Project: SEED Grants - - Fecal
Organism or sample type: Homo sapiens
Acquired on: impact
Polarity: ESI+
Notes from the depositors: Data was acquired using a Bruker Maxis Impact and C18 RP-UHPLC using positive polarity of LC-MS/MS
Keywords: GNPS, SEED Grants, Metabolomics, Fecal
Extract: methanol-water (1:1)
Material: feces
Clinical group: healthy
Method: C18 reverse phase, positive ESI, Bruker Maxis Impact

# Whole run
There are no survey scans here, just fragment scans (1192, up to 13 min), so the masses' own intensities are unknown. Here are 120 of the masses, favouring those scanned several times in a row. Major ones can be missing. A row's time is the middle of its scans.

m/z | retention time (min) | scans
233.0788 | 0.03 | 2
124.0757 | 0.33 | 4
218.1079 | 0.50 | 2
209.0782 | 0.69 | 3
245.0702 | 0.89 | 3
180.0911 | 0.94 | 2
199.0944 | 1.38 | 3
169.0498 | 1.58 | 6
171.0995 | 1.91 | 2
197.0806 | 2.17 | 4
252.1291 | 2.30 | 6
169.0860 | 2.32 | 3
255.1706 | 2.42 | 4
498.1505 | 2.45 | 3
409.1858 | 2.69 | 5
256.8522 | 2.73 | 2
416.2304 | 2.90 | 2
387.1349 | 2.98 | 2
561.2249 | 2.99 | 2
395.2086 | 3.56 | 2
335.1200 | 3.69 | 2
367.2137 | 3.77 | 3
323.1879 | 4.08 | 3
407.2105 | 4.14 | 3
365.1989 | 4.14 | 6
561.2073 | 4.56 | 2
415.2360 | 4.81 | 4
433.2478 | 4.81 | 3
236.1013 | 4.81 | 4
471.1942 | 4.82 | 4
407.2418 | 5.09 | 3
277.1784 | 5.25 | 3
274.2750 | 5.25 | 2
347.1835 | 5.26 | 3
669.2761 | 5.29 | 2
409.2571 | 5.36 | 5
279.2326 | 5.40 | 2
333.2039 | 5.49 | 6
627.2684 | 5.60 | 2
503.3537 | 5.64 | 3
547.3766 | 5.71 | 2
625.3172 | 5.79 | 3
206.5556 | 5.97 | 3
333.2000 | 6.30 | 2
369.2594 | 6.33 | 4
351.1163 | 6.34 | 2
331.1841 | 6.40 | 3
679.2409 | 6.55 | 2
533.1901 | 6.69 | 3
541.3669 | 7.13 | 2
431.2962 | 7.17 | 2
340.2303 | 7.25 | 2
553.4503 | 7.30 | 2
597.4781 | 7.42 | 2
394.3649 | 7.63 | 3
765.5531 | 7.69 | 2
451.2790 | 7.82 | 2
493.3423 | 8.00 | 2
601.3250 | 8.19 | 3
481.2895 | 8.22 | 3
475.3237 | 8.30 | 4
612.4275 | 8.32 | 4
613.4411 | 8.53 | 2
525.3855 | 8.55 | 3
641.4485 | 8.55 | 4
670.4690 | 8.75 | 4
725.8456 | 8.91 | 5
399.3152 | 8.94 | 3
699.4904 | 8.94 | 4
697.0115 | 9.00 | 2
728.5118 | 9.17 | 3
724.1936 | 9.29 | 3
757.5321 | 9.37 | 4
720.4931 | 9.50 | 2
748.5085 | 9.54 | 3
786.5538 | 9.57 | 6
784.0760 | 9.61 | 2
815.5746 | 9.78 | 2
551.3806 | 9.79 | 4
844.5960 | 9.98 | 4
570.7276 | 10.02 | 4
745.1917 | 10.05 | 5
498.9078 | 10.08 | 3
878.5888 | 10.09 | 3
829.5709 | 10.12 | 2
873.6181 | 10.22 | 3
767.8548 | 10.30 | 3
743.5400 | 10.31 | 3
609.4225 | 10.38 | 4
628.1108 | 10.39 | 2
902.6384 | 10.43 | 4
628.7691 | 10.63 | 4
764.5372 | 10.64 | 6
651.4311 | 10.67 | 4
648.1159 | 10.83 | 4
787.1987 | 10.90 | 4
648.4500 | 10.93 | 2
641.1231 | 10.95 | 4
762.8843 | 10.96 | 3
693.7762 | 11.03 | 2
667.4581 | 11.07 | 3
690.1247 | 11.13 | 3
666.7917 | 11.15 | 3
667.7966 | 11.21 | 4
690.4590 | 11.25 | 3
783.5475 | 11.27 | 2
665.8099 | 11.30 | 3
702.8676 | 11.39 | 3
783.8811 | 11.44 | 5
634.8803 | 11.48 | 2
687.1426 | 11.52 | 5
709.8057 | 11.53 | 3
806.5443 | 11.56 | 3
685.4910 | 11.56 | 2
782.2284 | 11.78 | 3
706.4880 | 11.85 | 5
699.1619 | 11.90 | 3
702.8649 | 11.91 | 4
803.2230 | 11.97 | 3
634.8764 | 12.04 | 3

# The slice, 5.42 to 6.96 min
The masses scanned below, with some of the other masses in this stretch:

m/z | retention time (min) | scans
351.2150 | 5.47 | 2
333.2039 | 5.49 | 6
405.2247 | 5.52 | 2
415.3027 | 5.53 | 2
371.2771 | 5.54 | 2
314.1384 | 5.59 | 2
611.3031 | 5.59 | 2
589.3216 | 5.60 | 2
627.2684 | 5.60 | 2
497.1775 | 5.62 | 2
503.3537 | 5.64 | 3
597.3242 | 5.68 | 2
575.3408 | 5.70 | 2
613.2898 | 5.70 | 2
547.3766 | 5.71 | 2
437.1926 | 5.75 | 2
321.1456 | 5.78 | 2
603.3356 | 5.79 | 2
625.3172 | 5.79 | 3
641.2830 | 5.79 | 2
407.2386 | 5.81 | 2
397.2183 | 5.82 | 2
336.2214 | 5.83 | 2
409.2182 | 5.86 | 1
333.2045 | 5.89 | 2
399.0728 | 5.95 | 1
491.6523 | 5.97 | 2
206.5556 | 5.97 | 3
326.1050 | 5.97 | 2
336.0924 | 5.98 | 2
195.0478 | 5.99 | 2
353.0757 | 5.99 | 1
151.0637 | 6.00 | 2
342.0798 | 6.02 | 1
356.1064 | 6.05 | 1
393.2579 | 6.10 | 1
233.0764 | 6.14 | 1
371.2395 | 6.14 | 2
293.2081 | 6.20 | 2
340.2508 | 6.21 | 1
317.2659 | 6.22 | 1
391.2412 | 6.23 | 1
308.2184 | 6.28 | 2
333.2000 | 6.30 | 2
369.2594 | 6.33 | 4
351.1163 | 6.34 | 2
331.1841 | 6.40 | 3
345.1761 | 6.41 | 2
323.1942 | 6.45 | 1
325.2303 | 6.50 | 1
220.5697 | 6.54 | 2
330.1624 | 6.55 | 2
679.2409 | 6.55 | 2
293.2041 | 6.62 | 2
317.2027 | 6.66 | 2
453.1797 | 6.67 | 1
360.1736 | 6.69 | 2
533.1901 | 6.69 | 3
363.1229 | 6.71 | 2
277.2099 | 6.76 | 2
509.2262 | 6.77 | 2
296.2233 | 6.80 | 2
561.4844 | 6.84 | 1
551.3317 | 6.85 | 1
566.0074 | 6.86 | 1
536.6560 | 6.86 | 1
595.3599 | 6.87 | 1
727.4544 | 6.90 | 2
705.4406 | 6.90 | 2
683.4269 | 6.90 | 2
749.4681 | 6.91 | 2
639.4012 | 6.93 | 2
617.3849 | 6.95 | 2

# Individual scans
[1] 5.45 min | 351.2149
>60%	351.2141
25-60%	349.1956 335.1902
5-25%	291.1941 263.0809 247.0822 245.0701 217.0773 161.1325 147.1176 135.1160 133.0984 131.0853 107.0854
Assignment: Ion formula probably C20H31O5+. This scan alone may not settle the call.

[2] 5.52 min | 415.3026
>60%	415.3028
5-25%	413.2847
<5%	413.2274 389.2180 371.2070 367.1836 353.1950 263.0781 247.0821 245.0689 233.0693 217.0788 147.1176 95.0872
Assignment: Low-mass fragments fit 95.0872 C7H11+. Formula: undetermined. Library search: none.

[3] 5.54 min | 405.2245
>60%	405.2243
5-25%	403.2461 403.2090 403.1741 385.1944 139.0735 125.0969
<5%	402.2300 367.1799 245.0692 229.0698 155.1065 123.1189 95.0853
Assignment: Low-mass fragments fit 123.1189 C9H15+. Formula: undetermined. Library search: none.

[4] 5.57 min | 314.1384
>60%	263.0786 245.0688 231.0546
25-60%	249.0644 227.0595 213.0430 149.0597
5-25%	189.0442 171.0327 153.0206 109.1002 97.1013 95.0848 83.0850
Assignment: Likely Coumarin 314, CCOC(=O)c1cc2cc3c4c(c2oc1=O)CCCN4CCC3 (C18H19NO4, [M+H]+). This scan alone may not settle the call.
Peaks: 149.0597 C9H9O2+ | 109.1002 C8H13+ | 97.1013 C7H13+ | 95.0848 C7H11+ | 83.0850 C6H11+
Chance of each structure for C18H19NO4 [M+H]+: 78% Coumarin 314, CCOC(=O)c1cc2cc3c4c(c2oc1=O)CCCN4CCC3 | 22% other

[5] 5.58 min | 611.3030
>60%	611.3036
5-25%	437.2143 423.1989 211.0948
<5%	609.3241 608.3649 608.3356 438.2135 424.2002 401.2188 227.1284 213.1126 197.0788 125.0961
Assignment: Ion formula probably C29H48NaO12+.
Peaks: 611.3036 C29H48NaO12+ (precursor) | 197.0788 C8H14NaO4+ | 125.0961 C8H13O+

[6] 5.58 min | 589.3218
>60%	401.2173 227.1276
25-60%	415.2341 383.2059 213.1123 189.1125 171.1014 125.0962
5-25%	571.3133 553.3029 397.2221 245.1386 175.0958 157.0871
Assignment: Ion formula probably C29H49O12+.
Peaks: 571.3133 C29H47O11+ | 553.3029 C29H45O10+ | 415.2341 C21H35O8+ | 401.2173 C20H33O8+ | 397.2221 C21H33O7+ | 383.2059 C20H31O7+ | 245.1386 C12H21O5+ | 227.1276 C12H19O4+ | 213.1123 C11H17O4+ | 189.1125 C9H17O4+ | 175.0958 C8H15O4+ | 171.1014 C9H15O3+ | 157.0871 C8H13O3+ | 125.0962 C8H13O+

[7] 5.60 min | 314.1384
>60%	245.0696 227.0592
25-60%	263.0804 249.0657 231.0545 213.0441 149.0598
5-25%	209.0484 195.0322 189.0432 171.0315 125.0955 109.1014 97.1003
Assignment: Likely Coumarin 314, CCOC(=O)c1cc2cc3c4c(c2oc1=O)CCCN4CCC3 (C18H19NO4, [M+H]+). This scan alone may not settle the call.
Peaks: 149.0598 C9H9O2+ | 125.0955 C8H13O+ | 109.1014 C8H13+ | 97.1003 C7H13+
Chance of each structure for C18H19NO4 [M+H]+: 77% Coumarin 314, CCOC(=O)c1cc2cc3c4c(c2oc1=O)CCCN4CCC3 | 23% other

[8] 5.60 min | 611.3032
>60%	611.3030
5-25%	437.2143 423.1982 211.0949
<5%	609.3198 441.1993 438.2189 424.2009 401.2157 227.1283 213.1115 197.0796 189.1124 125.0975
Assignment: Ion formula probably C29H48NaO12+.
Peaks: 611.3030 C29H48NaO12+ (precursor) | 189.1124 C9H17O4+ | 125.0975 C8H13O+

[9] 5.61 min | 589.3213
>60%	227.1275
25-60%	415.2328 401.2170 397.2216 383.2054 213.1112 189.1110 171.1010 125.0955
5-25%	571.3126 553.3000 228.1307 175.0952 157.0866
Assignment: Ion formula probably C29H49O12+.
Peaks: 571.3126 C29H47O11+ | 553.3000 C29H45O10+ | 415.2328 C21H35O8+ | 401.2170 C20H33O8+ | 397.2216 C21H33O7+ | 383.2054 C20H31O7+ | 227.1275 C12H19O4+ | 213.1112 C11H17O4+ | 189.1110 C9H17O4+ | 175.0952 C8H15O4+ | 171.1010 C9H15O3+ | 157.0866 C8H13O3+ | 125.0955 C8H13O+

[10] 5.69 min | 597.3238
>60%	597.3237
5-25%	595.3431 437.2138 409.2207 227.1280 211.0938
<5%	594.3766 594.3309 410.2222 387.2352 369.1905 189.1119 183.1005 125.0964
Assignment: The ion is C29H50NaO11+. Class: Glycerolipids.
Peaks: 597.3237 C29H50NaO11+ (precursor) | 437.2138 C21H34NaO8+ | 211.0938 C9H16NaO4+ | 189.1119 C9H17O4+ | 125.0964 C8H13O+

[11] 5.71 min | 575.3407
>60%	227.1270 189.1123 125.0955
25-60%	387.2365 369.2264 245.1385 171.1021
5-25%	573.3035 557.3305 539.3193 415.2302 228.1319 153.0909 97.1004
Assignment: Ion formula probably C29H51O11+.
Peaks: 557.3305 C29H49O10+ | 539.3193 C29H47O9+ | 415.2302 C21H35O8+ | 387.2365 C20H35O7+ | 369.2264 C20H33O6+ | 245.1385 C12H21O5+ | 227.1270 C12H19O4+ | 189.1123 C9H17O4+ | 171.1021 C9H15O3+ | 153.0909 C9H13O2+ | 125.0955 C8H13O+ | 97.1004 C7H13+

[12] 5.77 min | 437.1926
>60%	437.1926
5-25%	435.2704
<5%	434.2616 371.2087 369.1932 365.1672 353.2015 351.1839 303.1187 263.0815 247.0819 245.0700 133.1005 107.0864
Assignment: Ion formula probably C24H30NaO6+. This scan alone may not settle the call.

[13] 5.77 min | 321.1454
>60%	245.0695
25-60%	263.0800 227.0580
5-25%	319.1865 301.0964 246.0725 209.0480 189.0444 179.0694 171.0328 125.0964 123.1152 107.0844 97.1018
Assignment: Low-mass fragments fit 97.1018 C7H13+. Candidate ion formulas, none certain: C16H21N2O5+ 0.30. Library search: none.

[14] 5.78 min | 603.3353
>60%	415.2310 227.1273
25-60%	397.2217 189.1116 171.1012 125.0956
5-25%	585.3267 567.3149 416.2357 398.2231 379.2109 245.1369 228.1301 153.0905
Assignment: Ion formula probably C30H51O12+.
Peaks: 585.3267 C30H49O11+ | 567.3149 C30H47O10+ | 415.2310 C21H35O8+ | 397.2217 C21H33O7+ | 379.2109 C21H31O6+ | 245.1369 C12H21O5+ | 227.1273 C12H19O4+ | 189.1116 C9H17O4+ | 171.1012 C9H15O3+ | 153.0905 C9H13O2+ | 125.0956 C8H13O+

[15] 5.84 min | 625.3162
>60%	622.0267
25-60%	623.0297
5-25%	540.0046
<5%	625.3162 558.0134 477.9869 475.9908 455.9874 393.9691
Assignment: Ion formula probably C30H50NaO12+. Another ion of the same compound would help confirm this. Much of the strong signal is not assigned to this ion.

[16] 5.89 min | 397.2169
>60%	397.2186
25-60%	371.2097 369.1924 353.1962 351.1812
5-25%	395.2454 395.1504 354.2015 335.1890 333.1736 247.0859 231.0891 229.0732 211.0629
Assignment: Formula: undetermined. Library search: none.

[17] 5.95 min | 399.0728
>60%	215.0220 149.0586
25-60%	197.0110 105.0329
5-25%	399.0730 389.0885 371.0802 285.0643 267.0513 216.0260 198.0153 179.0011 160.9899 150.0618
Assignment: Neutral losses: CO to 371.0802. Candidate ion formulas, none certain: C17H19O9S+ 0.21. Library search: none.

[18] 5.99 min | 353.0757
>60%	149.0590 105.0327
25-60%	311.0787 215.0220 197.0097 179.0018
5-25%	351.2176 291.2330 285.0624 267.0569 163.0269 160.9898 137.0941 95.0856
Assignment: Likely Diethylene glycol dibenzoate, O=C(OCCOCCOC(=O)c1ccccc1)c1ccccc1 (C18H18O5, [M+K]+). Much of the strong signal is not assigned to this ion.

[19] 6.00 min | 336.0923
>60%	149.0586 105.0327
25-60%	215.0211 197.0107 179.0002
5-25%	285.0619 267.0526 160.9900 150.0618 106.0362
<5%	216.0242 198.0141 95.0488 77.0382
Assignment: Likely calcium adduct ion: CaC11H22NO8+.

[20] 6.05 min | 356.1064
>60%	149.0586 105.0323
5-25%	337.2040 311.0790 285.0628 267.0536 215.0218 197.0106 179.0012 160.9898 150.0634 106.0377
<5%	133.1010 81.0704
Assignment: Candidate ion formulas, none certain: C15H19FN3O4S+ 0.46. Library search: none.

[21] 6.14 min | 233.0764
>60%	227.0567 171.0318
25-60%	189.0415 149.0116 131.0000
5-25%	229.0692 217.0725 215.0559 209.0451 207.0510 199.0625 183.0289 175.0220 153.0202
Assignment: Likely calcium adduct ion: CaC8H19NO2S+.

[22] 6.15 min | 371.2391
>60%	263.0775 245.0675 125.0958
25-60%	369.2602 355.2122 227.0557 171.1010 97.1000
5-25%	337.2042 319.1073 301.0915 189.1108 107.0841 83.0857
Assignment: Ion formula probably C20H35O6+. This scan alone may not settle the call.

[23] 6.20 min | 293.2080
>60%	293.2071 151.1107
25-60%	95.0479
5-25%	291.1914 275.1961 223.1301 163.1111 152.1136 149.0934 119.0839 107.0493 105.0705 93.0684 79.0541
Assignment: Neutral losses: H2O to 275.1961. Candidate ion formulas, none certain: C13H29N2O5+ 0.25. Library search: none.

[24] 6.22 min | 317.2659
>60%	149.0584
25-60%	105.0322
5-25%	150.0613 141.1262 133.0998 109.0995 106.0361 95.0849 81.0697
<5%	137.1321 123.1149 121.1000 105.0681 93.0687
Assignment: Likely formula C18H36O4 ([M+H]+, ion C18H37O4+).

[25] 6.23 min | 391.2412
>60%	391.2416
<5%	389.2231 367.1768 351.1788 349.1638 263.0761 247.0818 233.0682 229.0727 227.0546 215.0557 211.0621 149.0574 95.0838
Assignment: Ion formula probably C21H36NaO5+. Another ion of the same compound would help confirm this.

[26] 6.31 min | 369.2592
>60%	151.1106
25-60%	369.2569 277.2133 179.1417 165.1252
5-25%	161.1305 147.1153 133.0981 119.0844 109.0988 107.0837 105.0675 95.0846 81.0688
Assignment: Candidate ion formulas, none certain: C19H38NaO5+ 0.14. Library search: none.

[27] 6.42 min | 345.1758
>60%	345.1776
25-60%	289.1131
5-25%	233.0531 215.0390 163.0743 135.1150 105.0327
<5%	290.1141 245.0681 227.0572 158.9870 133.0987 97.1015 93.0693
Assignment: Neutral losses: C4H8 to 289.1131. Low-mass fragments fit 97.1015 C7H13+. Formula: undetermined. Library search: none.

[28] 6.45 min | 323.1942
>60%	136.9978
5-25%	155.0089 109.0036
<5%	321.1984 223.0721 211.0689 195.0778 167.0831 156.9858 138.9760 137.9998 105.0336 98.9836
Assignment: Candidate ion formulas, none certain: C17H27N2O4+ 0.08. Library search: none.

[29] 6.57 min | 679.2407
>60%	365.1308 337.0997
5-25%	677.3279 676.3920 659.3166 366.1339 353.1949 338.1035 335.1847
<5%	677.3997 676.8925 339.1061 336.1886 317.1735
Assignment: Candidate ion formulas, none certain: C36H39O13+ 0.24; C29H43O18+ 0.10. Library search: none.

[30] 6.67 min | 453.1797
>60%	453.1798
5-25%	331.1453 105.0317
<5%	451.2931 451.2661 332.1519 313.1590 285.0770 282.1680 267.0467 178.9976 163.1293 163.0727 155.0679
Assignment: Candidate ion formulas, none certain: C23H25N4O6+ 0.17. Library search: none.

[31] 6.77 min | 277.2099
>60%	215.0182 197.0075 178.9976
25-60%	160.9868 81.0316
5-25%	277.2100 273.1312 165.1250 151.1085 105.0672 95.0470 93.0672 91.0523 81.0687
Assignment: Formula: undetermined. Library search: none.

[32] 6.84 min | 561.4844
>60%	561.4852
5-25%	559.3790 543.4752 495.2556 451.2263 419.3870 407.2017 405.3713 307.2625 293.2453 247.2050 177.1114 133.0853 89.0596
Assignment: Ion formula probably C36H65O4+. This scan alone may not settle the call.
Peaks: 561.4852 C36H65O4+ (precursor) | 543.4752 C36H63O3+ | 419.3870 C28H51O2+ | 405.3713 C27H49O2+ | 307.2625 C20H35O2+ | 293.2453 C19H33O2+ | 247.2050 C17H27O+

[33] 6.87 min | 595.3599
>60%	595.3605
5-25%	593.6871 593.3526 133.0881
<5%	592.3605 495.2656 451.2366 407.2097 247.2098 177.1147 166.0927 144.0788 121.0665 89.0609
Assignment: Low-mass fragments fit 89.0609 C4H9O2+. Formula: undetermined. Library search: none.

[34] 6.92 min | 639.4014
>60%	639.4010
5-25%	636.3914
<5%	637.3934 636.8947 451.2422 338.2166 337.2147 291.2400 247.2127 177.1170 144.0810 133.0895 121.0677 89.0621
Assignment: Ion formula probably C33H60NaO10+. Another ion of the same compound would help confirm this.

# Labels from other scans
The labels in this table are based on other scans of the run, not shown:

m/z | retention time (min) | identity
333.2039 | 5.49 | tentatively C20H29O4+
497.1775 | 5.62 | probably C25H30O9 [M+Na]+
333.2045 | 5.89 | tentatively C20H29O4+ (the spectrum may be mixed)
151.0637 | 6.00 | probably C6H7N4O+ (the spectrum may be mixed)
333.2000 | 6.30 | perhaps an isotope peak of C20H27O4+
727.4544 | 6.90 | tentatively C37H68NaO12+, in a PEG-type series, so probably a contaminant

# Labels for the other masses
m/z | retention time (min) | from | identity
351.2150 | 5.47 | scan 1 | tentatively C20H31O5+
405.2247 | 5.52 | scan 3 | not assigned
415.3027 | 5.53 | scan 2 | not assigned
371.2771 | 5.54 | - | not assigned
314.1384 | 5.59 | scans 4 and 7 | likely Coumarin 314, C18H19NO4 [M+H]+, usually a lab contaminant
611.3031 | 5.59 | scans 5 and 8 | tentatively C29H48NaO12+
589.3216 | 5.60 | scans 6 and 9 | tentatively C29H49O12+
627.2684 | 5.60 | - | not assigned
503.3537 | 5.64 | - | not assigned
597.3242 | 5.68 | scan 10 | C29H50NaO11+
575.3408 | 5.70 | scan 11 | tentatively C29H51O11+
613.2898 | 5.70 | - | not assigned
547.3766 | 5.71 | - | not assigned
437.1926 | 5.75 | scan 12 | tentatively C24H30NaO6+
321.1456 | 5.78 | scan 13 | not assigned
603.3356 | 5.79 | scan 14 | tentatively C30H51O12+
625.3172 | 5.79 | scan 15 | tentatively C30H50NaO12+ (the spectrum may be mixed)
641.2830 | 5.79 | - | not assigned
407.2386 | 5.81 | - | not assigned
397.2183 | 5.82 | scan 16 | not assigned
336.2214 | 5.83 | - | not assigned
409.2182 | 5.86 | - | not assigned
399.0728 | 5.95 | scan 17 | not assigned
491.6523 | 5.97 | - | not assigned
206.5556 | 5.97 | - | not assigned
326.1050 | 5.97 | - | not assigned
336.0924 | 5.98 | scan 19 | probably a calcium adduct ion
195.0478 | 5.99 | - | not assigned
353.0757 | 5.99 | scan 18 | likely Diethylene glycol dibenzoate, C18H18O5 [M+K]+ (the spectrum may be mixed), usually a lab contaminant
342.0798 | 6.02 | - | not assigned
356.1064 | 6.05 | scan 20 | not assigned
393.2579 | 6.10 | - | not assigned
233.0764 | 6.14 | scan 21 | probably a calcium adduct ion
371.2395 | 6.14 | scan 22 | tentatively C20H35O6+
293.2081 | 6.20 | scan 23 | not assigned
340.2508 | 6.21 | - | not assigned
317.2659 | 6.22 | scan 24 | probably C18H36O4 [M+H]+
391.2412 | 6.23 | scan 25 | tentatively C21H36NaO5+
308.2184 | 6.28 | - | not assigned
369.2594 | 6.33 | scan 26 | not assigned
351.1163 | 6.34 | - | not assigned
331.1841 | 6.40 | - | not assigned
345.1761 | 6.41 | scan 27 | not assigned
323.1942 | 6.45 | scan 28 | not assigned
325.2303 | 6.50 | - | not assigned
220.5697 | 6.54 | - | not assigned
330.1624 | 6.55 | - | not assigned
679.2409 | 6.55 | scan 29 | not assigned
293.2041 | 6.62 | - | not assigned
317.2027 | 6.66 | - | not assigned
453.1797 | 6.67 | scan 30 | not assigned
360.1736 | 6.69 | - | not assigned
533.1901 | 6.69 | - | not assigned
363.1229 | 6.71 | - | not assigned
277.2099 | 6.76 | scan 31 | not assigned
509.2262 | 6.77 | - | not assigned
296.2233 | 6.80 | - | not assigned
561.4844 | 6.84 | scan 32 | tentatively C36H65O4+
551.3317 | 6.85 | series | probably a PEG-type polymer or detergent, in a series with steps of C2H4O
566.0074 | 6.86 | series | probably a PEG-type polymer or detergent, in a series with steps of C2H4O
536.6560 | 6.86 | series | probably a PEG-type polymer or detergent, in a series with steps of C2H4O
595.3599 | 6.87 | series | probably a PEG-type polymer or detergent, in a series with steps of C2H4O
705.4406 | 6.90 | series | probably a PEG-type polymer or detergent, in a series with steps of C2H4O
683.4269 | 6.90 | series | probably a PEG-type polymer or detergent, in a series with steps of C2H4O
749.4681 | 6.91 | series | probably a PEG-type polymer or detergent, in a series with steps of C2H4O
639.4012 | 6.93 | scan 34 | tentatively C33H60NaO10+
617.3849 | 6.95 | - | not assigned